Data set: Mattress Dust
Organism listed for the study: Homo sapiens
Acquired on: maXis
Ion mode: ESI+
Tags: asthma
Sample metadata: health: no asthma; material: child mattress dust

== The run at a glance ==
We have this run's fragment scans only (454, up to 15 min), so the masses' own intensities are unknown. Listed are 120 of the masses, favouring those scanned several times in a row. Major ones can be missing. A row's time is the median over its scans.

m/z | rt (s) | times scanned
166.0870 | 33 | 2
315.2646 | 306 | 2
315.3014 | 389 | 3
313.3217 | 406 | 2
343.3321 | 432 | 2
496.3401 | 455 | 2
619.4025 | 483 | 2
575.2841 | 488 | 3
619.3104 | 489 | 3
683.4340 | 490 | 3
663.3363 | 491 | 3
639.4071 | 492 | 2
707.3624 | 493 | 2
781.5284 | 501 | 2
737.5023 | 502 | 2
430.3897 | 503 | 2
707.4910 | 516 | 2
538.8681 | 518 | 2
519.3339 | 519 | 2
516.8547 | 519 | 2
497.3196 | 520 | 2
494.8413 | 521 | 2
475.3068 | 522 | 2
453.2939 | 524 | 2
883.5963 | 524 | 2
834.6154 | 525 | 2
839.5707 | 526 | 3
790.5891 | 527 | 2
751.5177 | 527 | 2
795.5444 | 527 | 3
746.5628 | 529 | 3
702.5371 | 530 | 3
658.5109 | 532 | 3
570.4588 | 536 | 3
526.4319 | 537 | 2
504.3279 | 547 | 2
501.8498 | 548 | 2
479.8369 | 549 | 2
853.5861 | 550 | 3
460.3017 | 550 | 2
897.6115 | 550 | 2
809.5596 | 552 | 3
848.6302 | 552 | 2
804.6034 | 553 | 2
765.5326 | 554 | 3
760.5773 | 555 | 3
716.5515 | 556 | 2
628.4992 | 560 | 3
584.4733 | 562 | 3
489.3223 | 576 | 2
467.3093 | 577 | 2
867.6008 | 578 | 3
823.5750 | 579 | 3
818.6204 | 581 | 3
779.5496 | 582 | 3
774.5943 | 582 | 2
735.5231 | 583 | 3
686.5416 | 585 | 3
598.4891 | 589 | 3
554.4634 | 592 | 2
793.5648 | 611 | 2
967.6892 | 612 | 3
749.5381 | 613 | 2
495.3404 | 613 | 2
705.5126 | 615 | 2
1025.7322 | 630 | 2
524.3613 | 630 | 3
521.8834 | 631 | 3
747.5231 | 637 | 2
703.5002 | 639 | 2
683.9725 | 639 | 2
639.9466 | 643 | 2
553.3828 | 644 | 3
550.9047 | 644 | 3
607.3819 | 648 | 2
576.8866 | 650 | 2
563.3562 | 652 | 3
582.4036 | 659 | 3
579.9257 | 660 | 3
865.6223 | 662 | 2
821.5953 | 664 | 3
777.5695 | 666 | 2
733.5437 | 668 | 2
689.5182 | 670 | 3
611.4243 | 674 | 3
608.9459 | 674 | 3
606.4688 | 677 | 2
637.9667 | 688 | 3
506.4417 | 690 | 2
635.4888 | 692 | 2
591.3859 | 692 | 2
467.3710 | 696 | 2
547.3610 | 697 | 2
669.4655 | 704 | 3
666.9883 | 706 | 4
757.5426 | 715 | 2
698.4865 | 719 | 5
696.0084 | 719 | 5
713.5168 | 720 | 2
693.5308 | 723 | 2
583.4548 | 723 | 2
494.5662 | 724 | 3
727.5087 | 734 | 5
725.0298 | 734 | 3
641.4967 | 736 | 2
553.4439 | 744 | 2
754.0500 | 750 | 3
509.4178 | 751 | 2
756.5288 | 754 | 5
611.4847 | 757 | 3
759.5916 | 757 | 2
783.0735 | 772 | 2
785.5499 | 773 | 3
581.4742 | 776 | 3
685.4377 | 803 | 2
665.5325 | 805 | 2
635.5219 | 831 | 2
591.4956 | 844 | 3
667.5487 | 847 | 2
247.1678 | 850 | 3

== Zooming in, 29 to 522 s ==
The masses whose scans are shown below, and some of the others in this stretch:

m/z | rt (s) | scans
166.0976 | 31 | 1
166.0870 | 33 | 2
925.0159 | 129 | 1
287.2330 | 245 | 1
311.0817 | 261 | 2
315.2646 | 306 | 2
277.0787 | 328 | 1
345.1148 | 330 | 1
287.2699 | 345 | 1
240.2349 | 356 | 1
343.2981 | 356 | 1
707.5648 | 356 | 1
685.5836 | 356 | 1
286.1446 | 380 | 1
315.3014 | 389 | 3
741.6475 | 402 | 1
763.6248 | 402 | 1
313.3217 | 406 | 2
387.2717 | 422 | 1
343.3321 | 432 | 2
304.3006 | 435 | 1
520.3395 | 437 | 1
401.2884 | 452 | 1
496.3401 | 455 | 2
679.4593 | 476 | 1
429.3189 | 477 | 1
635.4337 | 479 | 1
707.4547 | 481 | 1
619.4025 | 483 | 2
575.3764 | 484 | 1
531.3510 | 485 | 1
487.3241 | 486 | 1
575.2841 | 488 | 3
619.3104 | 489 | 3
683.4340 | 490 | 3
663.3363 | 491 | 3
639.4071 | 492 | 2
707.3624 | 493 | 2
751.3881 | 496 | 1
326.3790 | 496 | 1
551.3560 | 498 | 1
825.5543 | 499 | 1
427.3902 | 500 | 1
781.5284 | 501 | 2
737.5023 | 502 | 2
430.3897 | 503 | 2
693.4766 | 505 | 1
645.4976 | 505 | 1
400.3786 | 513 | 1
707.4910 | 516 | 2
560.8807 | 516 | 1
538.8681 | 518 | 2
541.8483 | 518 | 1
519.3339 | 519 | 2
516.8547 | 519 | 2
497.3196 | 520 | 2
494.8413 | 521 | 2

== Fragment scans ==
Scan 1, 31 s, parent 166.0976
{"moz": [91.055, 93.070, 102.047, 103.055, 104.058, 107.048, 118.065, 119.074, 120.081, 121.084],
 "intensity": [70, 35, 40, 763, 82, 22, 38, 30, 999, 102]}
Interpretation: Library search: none. Tentative formulas, best first: C8H12N3O+ 0.67. The first would be C8H11N3O as [M+H]+.

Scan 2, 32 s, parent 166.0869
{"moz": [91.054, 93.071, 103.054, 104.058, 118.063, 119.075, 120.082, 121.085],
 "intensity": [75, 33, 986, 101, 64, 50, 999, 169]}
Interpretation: Phenylalanine, NC(Cc1ccccc1)C(=O)O; C9H11NO2, [M+H]+. No standard was run. Likely class: Carboxylic acids and derivatives.
Peak assignments:
- m/z 91.054 C7H7+ benzyl/tropylium
- m/z 103.054 C8H7+ loss of CH5NO2
- m/z 120.082 C8H10N+ phenylalanine immonium
Ranked candidates for C9H11NO2 [M+H]+:
- 0.92 Phenylalanine, NC(Cc1ccccc1)C(=O)O
- 0.08 none of these

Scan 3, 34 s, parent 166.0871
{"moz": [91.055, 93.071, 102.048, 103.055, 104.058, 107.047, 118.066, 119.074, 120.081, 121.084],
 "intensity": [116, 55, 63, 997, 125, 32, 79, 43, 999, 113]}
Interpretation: Tentatively Phenylalanine, NC(Cc1ccccc1)C(=O)O (C9H11NO2, [M+H]+).
Peak assignments:
- m/z 91.055 C7H7+ loss of C2H5NO2
- m/z 93.071 C7H9+ loss of C2H3NO2
- m/z 103.055 C8H7+ loss of CH5NO2
- m/z 118.066 C8H8N+ loss of CH4O2
- m/z 120.081 C8H10N+ loss of CH2O2
Ranked candidates for C9H11NO2 [M+H]+:
- 0.67 Phenylalanine, NC(Cc1ccccc1)C(=O)O
- 0.33 none of these

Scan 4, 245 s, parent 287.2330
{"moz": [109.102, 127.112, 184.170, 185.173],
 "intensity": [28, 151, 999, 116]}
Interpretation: [M+H]+ of C15H30N2O3, probably carboxymethyl-dimethyl-[3-(octanoylamino)propyl]azanium, CCCCCCCC(=O)NCCC[N+](C)(C)CC(=O)[O-].
Peak assignments:
- m/z 127.112 C8H15O+ loss of C7H16N2O2
- m/z 184.170 C11H22NO+ loss of C4H9NO2
Ranked candidates for C15H30N2O3 [M+H]+:
- 0.82 carboxymethyl-dimethyl-[3-(octanoylamino)propyl]azanium, CCCCCCCC(=O)NCCC[N+](C)(C)CC(=O)[O-]
- 0.18 none of these

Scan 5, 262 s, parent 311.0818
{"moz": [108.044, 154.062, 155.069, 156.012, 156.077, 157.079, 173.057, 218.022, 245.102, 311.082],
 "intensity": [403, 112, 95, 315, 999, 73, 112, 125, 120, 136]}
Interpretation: [M+H]+ of C12H14N4O4S, probably Sulfadimethoxine, COc1cc(NS(=O)(=O)c2ccc(N)cc2)nc(OC)n1. Likely class: Benzene and substituted derivatives.
Peak assignments:
- m/z 108.044 C6H6NO+
- m/z 155.069 C8H11O3+ loss of C4H4N4OS
- m/z 156.012 C6H6NO2S+ loss of C6H9N3O2
- m/z 156.077 C6H10N3O2+ loss of C6H5NO2S
- m/z 173.057 C6H9N2O4+ loss of C6H6N2S
- m/z 245.102 C12H13N4O2+ loss of H2O2S
- m/z 311.082 precursor
Ranked candidates for C12H14N4O4S [M+H]+:
- 0.78 Sulfadimethoxine, COc1cc(NS(=O)(=O)c2ccc(N)cc2)nc(OC)n1
- 0.09 sulphamoprine, COc1cc(OC)nc(NS(=O)(=O)c2ccc(N)cc2)n1
- 0.05 Sulfadoxine, COc1ncnc(NS(=O)(=O)c2ccc(N)cc2)c1OC
- 0.08 none of these

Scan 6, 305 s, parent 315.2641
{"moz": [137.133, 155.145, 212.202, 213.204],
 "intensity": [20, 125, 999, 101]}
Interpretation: Tentatively 2-[3-(decanoylamino)propyl-dimethylazaniumyl]acetate, CCCCCCCCCC(=O)NCCC[N+](C)(C)CC(=O)[O-] (C17H34N2O3, [M+H]+).
Peak assignments:
- m/z 155.145 C10H19O+ loss of C7H16N2O2
- m/z 212.202 C13H26NO+ loss of C4H9NO2
Ranked candidates for C17H34N2O3 [M+H]+:
- 0.54 2-[3-(decanoylamino)propyl-dimethylazaniumyl]acetate, CCCCCCCCCC(=O)NCCC[N+](C)(C)CC(=O)[O-]
- 0.46 none of these

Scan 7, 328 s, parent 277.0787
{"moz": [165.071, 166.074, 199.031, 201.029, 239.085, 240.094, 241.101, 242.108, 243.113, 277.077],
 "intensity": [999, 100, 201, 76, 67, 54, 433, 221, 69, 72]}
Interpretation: [M+H-H2O]+ of C19H15ClO, probably (2-Chlorophenyl)diphenylmethanol, OC(c1ccccc1)(c1ccccc1)c1ccccc1Cl.
Peak assignments:
- m/z 165.071 C13H9+ loss of C6H5Cl
- m/z 199.031 C13H8Cl+ loss of C6H6
- m/z 241.101 C19H13+ loss of HCl
- m/z 277.077 precursor
Ranked candidates for C19H15ClO [M+H-H2O]+:
- 0.76 (2-Chlorophenyl)diphenylmethanol, OC(c1ccccc1)(c1ccccc1)c1ccccc1Cl
- 0.24 none of these

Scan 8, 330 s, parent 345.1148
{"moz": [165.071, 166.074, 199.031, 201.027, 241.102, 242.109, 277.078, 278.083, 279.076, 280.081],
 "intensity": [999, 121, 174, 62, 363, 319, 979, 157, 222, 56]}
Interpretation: [M+H]+ of C22H17ClN2, probably clotrimazole, Clc1ccccc1C(c1ccccc1)(c1ccccc1)n1ccnc1. Likely class: Triphenyl compounds.
Peak assignments:
- m/z 165.071 C13H9+ loss of C9H9ClN2
- m/z 241.102 C19H13+ loss of C3H5ClN2
- m/z 277.078 C19H14Cl+ loss of C3H4N2
Ranked candidates for C22H17ClN2 [M+H]+:
- 0.85 clotrimazole, Clc1ccccc1C(c1ccccc1)(c1ccccc1)n1ccnc1
- 0.09 TRA, Clc1ccccc1C(c1ccccc1)(c1ccccc1)n1cccn1
- 0.06 none of these

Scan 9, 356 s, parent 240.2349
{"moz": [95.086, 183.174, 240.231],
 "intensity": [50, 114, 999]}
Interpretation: Best ion formula, uncertain: C15H30NO+.
Peak assignments:
- m/z 95.086 C7H11+ loss of C8H19NO
- m/z 183.174 C12H23O+ loss of C3H7N
- m/z 240.231 precursor

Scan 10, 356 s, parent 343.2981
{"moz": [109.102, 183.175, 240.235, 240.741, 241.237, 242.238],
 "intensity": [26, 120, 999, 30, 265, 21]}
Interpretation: Best ion formula, uncertain: C19H39N2O3+. Another ion of the same compound would help confirm this. Some main peaks are unassigned, so the spectrum may be mixed.

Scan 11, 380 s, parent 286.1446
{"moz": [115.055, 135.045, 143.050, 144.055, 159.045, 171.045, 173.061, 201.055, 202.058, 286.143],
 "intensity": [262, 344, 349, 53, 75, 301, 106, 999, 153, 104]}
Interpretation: Neutral formula C17H19NO3 ([M+H]+); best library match Piperine, SMILES O=C(C=CC=Cc1ccc2c(c1)OCO2)N1CCCCC1.
Peak assignments:
- m/z 115.055 C9H7+ loss of C8H13NO3
- m/z 135.045 C8H7O2+ loss of C9H13NO
- m/z 143.050 C10H7O+ loss of C7H13NO2
- m/z 159.045 C10H7O2+ loss of C7H13NO
- m/z 171.045 C11H7O2+ loss of C6H13NO
- m/z 173.061 C11H9O2+ loss of C6H11NO
- m/z 201.055 C12H9O3+ loss of C5H11N
- m/z 286.143 precursor

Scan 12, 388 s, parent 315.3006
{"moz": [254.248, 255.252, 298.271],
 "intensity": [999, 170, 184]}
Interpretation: Likely formula C18H38N2O2 ([M+H]+, ion C18H39N2O2+).
Peak assignments:
- m/z 254.248 C16H32NO+ loss of C2H7NO
- m/z 298.271 C18H36NO2+ loss of NH3

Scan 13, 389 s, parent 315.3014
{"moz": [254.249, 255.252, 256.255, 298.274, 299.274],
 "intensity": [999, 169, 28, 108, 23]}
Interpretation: Likely formula C18H38N2O2 ([M+H]+, ion C18H39N2O2+).
Peak assignments:
- m/z 254.249 C16H32NO+ loss of C2H7NO
- m/z 298.274 C18H36NO2+ loss of NH3

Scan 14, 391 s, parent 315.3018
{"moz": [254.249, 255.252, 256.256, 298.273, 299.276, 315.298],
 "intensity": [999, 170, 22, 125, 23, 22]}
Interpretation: Likely formula C18H38N2O2 ([M+H]+, ion C18H39N2O2+).
Peak assignments:
- m/z 254.249 C16H32NO+ loss of C2H7NO
- m/z 298.273 C18H36NO2+ loss of NH3
- m/z 315.298 precursor

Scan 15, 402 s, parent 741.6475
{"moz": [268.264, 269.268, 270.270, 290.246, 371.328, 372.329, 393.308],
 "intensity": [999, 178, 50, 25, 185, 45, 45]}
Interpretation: Best ion formula, uncertain: C42H85N4O6+.
Peak assignments:
- m/z 268.264 C17H34NO+

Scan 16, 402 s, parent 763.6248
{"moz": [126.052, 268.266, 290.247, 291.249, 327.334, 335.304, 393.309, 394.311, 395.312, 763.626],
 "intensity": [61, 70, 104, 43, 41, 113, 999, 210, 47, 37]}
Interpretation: Best ion formula, uncertain: C42H84N4NaO6+. Likely class: Carboxylic acids and derivatives.
Peak assignments:
- m/z 268.266 C17H34NO+
- m/z 327.334 C20H43N2O+
- m/z 763.626 precursor

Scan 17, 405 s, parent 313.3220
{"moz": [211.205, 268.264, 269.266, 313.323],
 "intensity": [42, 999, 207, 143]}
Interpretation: [M+H]+ of C19H40N2O; probably N-[3-(dimethylamino)propyl]tetradecanamide, CCCCCCCCCCCCCC(=O)NCCCN(C)C or a near isomer.
Peak assignments:
- m/z 211.205 C14H27O+ loss of C5H14N2
- m/z 268.264 C17H34NO+ loss of C2H7N
- m/z 313.323 precursor

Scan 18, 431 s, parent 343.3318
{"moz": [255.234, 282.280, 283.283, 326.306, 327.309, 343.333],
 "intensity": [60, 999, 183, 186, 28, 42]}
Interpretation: Likely formula C20H42N2O2 ([M+H]+, ion C20H43N2O2+).
Peak assignments:
- m/z 255.234 C16H31O2+ loss of C4H12N2
- m/z 282.280 C18H36NO+ loss of C2H7NO
- m/z 326.306 C20H40NO2+ loss of NH3
- m/z 343.333 precursor

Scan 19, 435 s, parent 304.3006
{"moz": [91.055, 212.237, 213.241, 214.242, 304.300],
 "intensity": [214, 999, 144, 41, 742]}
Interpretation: Benzododecinium, CCCCCCCCCCCC[N+](C)(C)Cc1ccccc1 or a close isomer (C21H38N, [M]+).
Peak assignments:
- m/z 91.055 C7H7+
- m/z 212.237 C14H30N+ loss of C7H8
- m/z 304.300 precursor

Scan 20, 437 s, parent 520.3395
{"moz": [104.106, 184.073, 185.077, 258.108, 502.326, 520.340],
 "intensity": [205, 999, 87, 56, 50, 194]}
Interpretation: Lipid: LPC 18:2 (C26H50NO7P, [M+H]+).
Peak assignments:
- m/z 104.106 C5H14NO+
- m/z 258.108 C8H21NO6P+
- m/z 502.326 C26H49NO6P+ loss of H2O
- m/z 520.340 precursor

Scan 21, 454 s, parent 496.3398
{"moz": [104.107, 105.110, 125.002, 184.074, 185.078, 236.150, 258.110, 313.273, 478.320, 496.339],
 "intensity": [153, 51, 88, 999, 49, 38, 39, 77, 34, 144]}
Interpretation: [M+H]+ of LPC 16:0, C24H50NO7P (rule-based lipid annotation).
Peak assignments:
- m/z 104.107 C5H14NO+
- m/z 313.273 C19H37O3+ loss of C5H14NO4P
- m/z 496.339 precursor

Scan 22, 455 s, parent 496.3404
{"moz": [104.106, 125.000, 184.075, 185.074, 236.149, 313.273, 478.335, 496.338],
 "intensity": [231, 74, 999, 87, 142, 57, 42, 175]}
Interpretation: lysophosphatidylcholine; LPC 16:0; C24H50NO7P; [M+H]+.
Peak assignments:
- m/z 104.106 C5H14NO+
- m/z 125.000 C2H6O4P+
- m/z 313.273 C19H37O3+ loss of C5H14NO4P
- m/z 496.338 precursor

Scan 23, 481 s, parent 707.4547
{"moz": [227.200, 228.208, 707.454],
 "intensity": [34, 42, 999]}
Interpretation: [M+Na]+ of C34H68O13; probably CCCCCCCCCCCC(=O)OCCOCCOCCOCCOCCOCCOCCOCCOCCOCCOCCO or a near isomer.
Peak assignments:
- m/z 227.200 C14H27O2+
- m/z 707.454 precursor

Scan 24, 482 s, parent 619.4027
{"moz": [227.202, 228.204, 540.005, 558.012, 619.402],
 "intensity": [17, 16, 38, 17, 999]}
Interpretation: Best ion formula, uncertain: C30H60NaO11+. This scan alone may not settle the call.

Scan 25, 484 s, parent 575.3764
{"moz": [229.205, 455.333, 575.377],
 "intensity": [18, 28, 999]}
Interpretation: [M+Na]+ of C28H56O10; probably CCCCCCCCCCCC(=O)OCCOCCOCCOCCOCCOCCOCCOCCO or a near isomer. Another ion of the same compound would help confirm this.

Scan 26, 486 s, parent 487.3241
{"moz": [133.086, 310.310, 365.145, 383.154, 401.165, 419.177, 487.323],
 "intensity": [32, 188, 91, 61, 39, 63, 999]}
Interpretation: Ion formula C24H48NaO8+; adduct and structure open. Another ion of the same compound would help confirm this.

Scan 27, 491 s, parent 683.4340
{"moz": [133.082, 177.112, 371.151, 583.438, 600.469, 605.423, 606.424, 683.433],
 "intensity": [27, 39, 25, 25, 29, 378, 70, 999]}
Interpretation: Best ion formula, uncertain: C37H63O11+. This scan alone may not settle the call.

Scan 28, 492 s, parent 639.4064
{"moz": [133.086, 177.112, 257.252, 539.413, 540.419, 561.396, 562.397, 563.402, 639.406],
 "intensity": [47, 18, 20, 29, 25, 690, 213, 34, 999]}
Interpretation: Best ion formula, uncertain: C33H60NaO10+. This scan alone may not settle the call.

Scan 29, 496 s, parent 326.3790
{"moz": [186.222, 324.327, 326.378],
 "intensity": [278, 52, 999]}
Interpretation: Tentatively Didecyl-dimethylammonium, CCCCCCCCCC[N+](C)(C)CCCCCCCCCC or a related isomer (C22H48N, [M]+). This scan alone may not settle the call.
Peak assignments:
- m/z 186.222 C12H28N+ loss of C10H20
- m/z 326.378 precursor

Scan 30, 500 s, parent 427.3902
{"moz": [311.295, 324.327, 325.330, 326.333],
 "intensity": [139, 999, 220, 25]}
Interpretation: Tentatively carboxymethyl-dimethyl-[3-(octadecanoylamino)propyl]azanium, CCCCCCCCCCCCCCCCCC(=O)NCCC[N+](C)(C)CC(=O)[O-] or a related isomer (C25H50N2O3, [M+H]+).
Peak assignments:
- m/z 311.295 C20H39O2+ loss of C5H12N2O
- m/z 324.327 C21H42NO+ loss of C4H9NO2

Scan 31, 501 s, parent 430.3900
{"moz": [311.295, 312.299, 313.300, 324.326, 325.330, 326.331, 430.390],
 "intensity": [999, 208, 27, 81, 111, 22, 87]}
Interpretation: Tentatively bis(2-hydroxyethyl)-methyl-(2-octadecanoyloxyethyl)azanium, CCCCCCCCCCCCCCCCCC(=O)OCC[N+](C)(CCO)CCO or a related isomer (C25H52NO4, [M]+).
Peak assignments:
- m/z 311.295 C20H39O2+ loss of C5H13NO2
- m/z 324.326 C21H42NO+ loss of C4H10O3
- m/z 430.390 precursor

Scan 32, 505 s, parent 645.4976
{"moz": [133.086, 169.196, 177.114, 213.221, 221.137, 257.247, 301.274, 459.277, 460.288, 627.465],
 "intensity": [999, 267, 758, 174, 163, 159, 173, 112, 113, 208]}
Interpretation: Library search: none. No formula scored well. Fragments with one fitting formula: 169.196 C12H25+.

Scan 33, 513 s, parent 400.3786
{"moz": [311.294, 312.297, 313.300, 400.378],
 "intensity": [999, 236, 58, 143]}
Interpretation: Tentatively 2-hydroxyethyl-dimethyl-(2-octadecanoyloxyethyl)azanium, CCCCCCCCCCCCCCCCCC(=O)OCC[N+](C)(C)CCO or a related isomer (C24H50NO3, [M]+).
Peak assignments:
- m/z 311.294 C20H39O2+ loss of C4H11NO
- m/z 400.378 precursor

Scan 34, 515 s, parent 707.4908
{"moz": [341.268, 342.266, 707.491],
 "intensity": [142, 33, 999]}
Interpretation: Likely formula C35H72O12 ([M+Na]+, ion C35H72NaO12+). Another ion of the same compound would help confirm this.

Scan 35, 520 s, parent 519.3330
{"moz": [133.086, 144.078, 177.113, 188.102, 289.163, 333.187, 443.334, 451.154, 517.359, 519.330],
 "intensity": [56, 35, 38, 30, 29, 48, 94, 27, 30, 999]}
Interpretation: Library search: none. Tentative formulas, best first: C30H47O7+ 0.24.

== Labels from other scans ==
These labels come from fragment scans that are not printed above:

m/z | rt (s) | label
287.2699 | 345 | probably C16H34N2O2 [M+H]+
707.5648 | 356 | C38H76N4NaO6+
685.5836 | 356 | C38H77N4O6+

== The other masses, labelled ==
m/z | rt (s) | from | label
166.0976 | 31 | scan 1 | unknown
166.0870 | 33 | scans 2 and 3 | Phenylalanine, C9H11NO2 [M+H]+
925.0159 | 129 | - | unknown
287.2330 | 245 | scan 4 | likely carboxymethyl-dimethyl-[3-(octanoylamino)propyl]azanium, C15H30N2O3 [M+H]+, usually a lab contaminant
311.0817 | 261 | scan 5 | likely Sulfadimethoxine, C12H14N4O4S [M+H]+, often an added standard
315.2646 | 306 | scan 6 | tentatively 2-[3-(decanoylamino)propyl-dimethylazaniumyl]acetate, C17H34N2O3 [M+H]+, usually a lab contaminant
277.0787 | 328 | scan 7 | likely (2-Chlorophenyl)diphenylmethanol, C19H15ClO [M+H-H2O]+
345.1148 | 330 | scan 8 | likely clotrimazole, C22H17ClN2 [M+H]+
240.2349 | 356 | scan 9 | tentatively C15H30NO+
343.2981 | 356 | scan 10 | tentatively C19H39N2O3+ (the spectrum may be mixed)
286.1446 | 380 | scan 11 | putatively Piperine, C17H19NO3 [M+H]+
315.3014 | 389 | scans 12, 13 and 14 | probably C18H38N2O2 [M+H]+
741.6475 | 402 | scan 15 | tentatively C42H85N4O6+
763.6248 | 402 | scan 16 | tentatively C42H84N4NaO6+
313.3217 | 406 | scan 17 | likely N-[3-(dimethylamino)propyl]tetradecanamide or an isomer, C19H40N2O [M+H]+, usually a lab contaminant
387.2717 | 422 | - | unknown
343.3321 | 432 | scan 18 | probably C20H42N2O2 [M+H]+
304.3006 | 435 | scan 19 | Benzododecinium or an isomer, C21H38N [M]+, usually a lab contaminant
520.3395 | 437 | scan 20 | LPC 18:2, C26H50NO7P [M+H]+
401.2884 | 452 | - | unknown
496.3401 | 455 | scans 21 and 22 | LPC 16:0, C24H50NO7P [M+H]+
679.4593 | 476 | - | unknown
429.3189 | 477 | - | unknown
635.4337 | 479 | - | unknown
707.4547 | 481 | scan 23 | likely CCCCCCCCCCCC(=O)OCCOCCOCCOCCOCCOCCOCCOCCOCCOCCOCCO or an isomer, C34H68O13 [M+Na]+, usually a lab contaminant
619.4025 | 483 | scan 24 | tentatively C30H60NaO11+
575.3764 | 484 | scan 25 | likely CCCCCCCCCCCC(=O)OCCOCCOCCOCCOCCOCCOCCOCCO or an isomer, C28H56O10 [M+Na]+, usually a lab contaminant
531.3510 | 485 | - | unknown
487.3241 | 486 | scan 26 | probably C24H48NaO8+
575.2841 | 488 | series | likely an ethoxylated polymer, in a series with steps of C2H4O
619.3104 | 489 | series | likely an ethoxylated polymer, in a series with steps of C2H4O
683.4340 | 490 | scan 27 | tentatively C37H63O11+
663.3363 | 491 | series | likely an ethoxylated polymer, in a series with steps of C2H4O
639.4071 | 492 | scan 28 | tentatively C33H60NaO10+
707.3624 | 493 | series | likely an ethoxylated polymer, in a series with steps of C2H4O
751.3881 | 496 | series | likely an ethoxylated polymer, in a series with steps of C2H4O
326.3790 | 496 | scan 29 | tentatively Didecyl-dimethylammonium or an isomer, C22H48N [M]+, usually a lab contaminant
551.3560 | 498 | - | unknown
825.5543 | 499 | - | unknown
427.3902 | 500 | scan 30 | tentatively carboxymethyl-dimethyl-[3-(octadecanoylamino)propyl]azanium or an isomer, C25H50N2O3 [M+H]+, usually a lab contaminant
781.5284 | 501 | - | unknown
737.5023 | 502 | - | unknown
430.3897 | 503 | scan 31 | tentatively bis(2-hydroxyethyl)-methyl-(2-octadecanoyloxyethyl)azanium or an isomer, C25H52NO4 [M]+, usually a lab contaminant
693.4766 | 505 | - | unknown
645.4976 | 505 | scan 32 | unknown
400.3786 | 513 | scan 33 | tentatively 2-hydroxyethyl-dimethyl-(2-octadecanoyloxyethyl)azanium or an isomer, C24H50NO3 [M]+, usually a lab contaminant
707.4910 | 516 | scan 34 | probably C35H72O12 [M+Na]+
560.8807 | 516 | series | likely an ethoxylated polymer, in a series with steps of C2H4O
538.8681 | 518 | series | likely an ethoxylated polymer, in a series with steps of C2H4O
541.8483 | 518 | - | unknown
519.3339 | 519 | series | likely an ethoxylated polymer, in a series with steps of C2H4O
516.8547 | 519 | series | likely an ethoxylated polymer, in a series with steps of C2H4O
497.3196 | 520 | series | likely an ethoxylated polymer, in a series with steps of C2H4O
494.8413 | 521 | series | likely an ethoxylated polymer, in a series with steps of C2H4O